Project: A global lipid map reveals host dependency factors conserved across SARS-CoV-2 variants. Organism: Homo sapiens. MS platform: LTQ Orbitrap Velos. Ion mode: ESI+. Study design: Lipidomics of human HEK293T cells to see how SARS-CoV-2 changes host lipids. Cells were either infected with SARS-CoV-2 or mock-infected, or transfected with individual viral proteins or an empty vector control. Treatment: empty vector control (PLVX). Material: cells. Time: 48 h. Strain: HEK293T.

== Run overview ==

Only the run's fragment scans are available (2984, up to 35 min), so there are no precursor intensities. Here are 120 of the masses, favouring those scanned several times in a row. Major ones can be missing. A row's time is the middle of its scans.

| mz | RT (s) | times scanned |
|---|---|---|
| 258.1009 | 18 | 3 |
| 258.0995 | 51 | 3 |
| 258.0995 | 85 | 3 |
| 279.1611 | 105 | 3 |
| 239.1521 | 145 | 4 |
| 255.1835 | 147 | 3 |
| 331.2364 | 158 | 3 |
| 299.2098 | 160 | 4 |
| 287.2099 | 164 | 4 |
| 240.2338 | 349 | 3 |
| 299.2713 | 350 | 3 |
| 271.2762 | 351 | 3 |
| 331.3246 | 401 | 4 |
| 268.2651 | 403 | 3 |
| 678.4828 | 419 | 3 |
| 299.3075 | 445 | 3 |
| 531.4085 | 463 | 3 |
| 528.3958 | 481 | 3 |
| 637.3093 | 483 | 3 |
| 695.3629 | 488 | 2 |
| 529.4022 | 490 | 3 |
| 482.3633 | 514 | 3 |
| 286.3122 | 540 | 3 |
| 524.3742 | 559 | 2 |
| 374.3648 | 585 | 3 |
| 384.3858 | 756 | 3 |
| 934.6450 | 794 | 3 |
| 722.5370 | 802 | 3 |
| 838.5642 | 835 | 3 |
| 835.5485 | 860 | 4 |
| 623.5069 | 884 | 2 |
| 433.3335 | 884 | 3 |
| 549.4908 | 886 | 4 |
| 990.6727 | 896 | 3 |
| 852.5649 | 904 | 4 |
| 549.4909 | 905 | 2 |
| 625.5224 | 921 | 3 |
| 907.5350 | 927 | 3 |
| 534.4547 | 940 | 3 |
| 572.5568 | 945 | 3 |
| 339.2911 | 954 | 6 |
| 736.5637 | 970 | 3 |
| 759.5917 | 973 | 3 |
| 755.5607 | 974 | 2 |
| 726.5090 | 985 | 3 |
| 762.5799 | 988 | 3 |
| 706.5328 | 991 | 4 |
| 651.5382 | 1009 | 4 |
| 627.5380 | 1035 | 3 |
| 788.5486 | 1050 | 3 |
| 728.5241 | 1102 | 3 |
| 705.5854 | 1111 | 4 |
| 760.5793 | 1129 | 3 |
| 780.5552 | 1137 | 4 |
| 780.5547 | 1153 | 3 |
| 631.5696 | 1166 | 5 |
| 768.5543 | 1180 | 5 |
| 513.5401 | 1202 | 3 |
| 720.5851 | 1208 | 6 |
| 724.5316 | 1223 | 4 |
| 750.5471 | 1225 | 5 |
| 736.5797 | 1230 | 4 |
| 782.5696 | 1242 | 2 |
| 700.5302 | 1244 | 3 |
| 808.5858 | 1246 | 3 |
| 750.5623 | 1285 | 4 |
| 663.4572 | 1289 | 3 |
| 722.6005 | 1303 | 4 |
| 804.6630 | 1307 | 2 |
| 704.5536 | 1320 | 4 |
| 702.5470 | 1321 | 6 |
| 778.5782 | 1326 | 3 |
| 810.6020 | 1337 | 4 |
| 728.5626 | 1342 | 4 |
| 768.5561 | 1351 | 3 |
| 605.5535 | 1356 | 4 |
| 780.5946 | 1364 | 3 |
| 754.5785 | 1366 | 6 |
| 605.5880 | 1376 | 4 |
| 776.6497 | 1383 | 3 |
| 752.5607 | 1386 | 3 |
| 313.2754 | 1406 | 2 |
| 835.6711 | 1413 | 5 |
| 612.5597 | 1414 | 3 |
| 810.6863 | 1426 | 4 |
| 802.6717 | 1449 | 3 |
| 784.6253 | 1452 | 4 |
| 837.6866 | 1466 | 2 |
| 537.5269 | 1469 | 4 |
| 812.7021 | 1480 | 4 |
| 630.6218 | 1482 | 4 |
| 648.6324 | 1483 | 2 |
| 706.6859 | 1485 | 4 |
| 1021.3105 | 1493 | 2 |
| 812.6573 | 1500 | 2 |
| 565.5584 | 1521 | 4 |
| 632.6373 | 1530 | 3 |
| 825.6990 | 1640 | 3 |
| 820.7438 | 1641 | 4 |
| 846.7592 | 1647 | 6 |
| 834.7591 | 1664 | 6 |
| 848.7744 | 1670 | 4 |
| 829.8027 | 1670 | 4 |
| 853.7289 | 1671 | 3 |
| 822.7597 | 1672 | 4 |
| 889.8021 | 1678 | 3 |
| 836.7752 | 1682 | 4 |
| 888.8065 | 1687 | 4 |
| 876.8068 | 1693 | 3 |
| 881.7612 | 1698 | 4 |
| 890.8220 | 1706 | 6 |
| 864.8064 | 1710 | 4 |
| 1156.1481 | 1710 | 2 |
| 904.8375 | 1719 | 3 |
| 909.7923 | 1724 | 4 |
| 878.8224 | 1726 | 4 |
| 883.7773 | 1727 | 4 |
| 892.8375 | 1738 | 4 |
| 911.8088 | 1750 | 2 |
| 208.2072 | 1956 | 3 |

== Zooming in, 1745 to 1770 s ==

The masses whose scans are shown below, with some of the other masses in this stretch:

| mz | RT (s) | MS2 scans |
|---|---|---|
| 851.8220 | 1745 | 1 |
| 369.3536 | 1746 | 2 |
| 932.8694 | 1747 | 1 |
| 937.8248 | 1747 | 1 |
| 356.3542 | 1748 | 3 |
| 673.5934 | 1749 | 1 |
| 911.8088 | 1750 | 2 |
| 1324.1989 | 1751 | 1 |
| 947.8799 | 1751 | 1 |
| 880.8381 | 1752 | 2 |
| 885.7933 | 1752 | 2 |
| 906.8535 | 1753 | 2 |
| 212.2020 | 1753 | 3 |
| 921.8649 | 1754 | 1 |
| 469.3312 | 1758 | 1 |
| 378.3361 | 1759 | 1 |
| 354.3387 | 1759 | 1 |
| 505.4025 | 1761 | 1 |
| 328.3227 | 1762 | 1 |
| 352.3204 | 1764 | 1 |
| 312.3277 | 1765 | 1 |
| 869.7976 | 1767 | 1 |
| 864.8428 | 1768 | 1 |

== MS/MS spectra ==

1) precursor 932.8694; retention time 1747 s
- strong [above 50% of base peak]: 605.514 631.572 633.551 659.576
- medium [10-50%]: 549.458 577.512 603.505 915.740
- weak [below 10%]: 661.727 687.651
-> Composition C59H114NO6+; not identified further.
Annotated peaks: 661.727 C46H93O+; 633.551 C40H73O5+; 631.572 C41H75O4+; 577.512 C36H67NO4+•

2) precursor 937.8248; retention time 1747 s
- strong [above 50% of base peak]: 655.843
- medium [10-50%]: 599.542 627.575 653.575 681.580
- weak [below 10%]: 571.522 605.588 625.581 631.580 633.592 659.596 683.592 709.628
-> Composition C59H110NaO6+; not identified further. A better scan would help confirm this.

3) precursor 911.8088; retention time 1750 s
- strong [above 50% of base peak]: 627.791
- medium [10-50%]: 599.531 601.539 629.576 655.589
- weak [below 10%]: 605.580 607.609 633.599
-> Composition C57H108NaO6+; not identified further. A better scan would help confirm this.

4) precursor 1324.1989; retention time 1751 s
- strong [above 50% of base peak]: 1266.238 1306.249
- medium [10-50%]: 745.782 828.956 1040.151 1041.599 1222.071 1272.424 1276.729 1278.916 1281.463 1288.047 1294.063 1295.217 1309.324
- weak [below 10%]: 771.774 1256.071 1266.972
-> Composition C90H156NaO4+; not identified further. This ion alone may not settle the call.

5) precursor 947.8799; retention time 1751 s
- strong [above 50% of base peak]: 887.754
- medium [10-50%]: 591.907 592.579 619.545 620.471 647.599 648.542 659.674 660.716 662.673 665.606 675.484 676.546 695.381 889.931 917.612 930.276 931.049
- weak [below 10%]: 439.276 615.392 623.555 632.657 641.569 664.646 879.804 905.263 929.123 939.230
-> Ion formula probably C59H115N2O6+. This ion alone may not settle the call.

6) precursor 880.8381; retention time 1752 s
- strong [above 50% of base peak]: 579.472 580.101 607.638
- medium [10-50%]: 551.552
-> Ion formula probably C55H110NO6+. Much of the strong signal is not assigned to this ion.

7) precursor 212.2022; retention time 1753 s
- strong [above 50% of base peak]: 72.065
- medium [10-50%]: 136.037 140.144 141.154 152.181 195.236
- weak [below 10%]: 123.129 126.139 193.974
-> Ion formula probably C13H26NO+. Much of the strong signal is not assigned to this ion.

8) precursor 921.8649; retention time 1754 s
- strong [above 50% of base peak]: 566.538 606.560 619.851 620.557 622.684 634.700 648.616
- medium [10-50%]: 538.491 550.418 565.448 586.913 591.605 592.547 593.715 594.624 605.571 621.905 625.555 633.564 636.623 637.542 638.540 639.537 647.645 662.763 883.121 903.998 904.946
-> Ion formula probably C57H113N2O6+. This ion alone may not settle the call.

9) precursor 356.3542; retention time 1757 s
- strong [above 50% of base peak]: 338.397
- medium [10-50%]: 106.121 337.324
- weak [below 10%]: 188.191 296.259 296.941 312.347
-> Composition C22H46NO2+; not identified further. Much of the strong signal is not assigned to this ion.

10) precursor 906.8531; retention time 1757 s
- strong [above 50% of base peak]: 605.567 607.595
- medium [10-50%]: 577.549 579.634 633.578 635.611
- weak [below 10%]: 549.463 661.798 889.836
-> Composition C57H112NO6+; not identified further.

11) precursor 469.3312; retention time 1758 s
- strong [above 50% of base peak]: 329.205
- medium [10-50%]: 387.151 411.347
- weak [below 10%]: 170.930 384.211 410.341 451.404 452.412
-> Ion formula probably C28H46NaO4+. Much of the strong signal is not assigned to this ion.

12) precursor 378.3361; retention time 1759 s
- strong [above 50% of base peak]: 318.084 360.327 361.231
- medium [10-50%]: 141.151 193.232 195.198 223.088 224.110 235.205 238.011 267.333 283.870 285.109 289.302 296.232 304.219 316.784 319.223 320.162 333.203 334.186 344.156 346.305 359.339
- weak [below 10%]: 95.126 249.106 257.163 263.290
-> Ion formula probably C22H45NNaO2+. This ion alone may not settle the call. Much of the strong signal is not assigned to this ion.

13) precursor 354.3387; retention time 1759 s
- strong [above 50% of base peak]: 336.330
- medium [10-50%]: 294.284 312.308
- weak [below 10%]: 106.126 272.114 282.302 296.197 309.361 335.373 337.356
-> Ion formula probably C22H44NO2+. A better scan would help confirm this.

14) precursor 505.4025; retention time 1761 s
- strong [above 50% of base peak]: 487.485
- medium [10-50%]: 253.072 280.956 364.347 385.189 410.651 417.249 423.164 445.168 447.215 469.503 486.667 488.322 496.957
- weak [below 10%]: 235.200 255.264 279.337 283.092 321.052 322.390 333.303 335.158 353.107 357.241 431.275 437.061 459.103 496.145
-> Ion formula probably C30H53N2O4+. A better scan would help confirm this. Much of the strong signal is not assigned to this ion.

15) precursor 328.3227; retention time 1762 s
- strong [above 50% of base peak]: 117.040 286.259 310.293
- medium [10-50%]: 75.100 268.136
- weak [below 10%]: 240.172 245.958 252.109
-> Ion formula probably C20H42NO2+. Much of the strong signal is not assigned to this ion.

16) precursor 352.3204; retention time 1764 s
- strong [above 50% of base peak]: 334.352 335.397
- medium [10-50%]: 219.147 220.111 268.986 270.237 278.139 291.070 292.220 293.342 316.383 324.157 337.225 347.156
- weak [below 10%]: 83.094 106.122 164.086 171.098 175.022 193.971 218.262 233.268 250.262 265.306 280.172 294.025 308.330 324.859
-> Composition C20H43NNaO2+; not identified further. This ion alone may not settle the call. Much of the strong signal is not assigned to this ion.

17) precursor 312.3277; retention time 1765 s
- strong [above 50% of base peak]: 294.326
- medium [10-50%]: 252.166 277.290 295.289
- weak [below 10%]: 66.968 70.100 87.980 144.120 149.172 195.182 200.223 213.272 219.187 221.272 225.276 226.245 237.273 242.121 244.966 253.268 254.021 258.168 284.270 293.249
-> Ion formula probably C20H42NO+. Much of the strong signal is not assigned to this ion.

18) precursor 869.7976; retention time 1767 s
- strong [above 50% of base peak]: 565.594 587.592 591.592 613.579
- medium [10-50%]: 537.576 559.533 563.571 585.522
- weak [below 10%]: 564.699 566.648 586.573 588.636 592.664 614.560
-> Ion formula probably C55H106NaO5+. This ion alone may not settle the call.

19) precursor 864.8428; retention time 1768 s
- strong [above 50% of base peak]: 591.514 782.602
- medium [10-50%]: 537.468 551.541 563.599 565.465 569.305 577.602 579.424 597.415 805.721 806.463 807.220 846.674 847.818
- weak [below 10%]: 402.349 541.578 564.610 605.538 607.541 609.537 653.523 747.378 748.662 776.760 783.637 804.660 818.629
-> Ion formula probably C55H110NO5+. Much of the strong signal is not assigned to this ion.

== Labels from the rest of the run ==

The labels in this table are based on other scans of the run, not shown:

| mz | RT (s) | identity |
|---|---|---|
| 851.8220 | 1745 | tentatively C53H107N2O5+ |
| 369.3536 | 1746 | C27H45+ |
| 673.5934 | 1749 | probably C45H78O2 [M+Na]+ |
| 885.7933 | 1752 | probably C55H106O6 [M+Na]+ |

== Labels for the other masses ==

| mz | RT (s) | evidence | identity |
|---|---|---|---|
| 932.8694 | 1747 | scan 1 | C59H114NO6+ |
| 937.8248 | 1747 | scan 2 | probably C59H110NaO6+ |
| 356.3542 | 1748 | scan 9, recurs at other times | probably C22H46NO2+ (the spectrum may be mixed) (perhaps background, or a peak's tail) |
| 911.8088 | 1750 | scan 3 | probably C57H108NaO6+ |
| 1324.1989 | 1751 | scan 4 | probably C90H156NaO4+ |
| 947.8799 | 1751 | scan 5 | tentatively C59H115N2O6+ |
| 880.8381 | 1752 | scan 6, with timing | probably [M+NH4]+ of the molecule that gives 885.7933 (C55H106O6) |
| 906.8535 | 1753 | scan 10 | probably C57H112NO6+ |
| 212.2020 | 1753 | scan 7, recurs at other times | tentatively C13H26NO+ (the spectrum may be mixed) (perhaps background, or a peak's tail) |
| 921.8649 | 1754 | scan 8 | tentatively C57H113N2O6+ |
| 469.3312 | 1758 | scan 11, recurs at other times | tentatively C28H46NaO4+ (the spectrum may be mixed) (perhaps background, or a peak's tail) |
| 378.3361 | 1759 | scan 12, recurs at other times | tentatively C22H45NNaO2+ (the spectrum may be mixed) (perhaps background, or a peak's tail) |
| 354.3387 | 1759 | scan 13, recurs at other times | tentatively C22H44NO2+ (perhaps background, or a peak's tail) |
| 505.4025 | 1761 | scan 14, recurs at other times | tentatively C30H53N2O4+ (the spectrum may be mixed) (perhaps background, or a peak's tail) |
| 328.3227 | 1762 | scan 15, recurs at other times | tentatively C20H42NO2+ (the spectrum may be mixed) (perhaps background, or a peak's tail) |
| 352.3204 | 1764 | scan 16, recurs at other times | probably C20H43NNaO2+ (the spectrum may be mixed) (perhaps background, or a peak's tail) |
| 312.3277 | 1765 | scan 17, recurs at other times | tentatively C20H42NO+ (the spectrum may be mixed) (perhaps background, or a peak's tail) |
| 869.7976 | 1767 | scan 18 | tentatively C55H106NaO5+ |
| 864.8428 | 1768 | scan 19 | tentatively C55H110NO5+ (the spectrum may be mixed) |

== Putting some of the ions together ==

- At 1752 s, 2 masses probably come from one molecule, C55H106O6: 885.7933 [M+Na]+ and 880.8381 [M+NH4]+.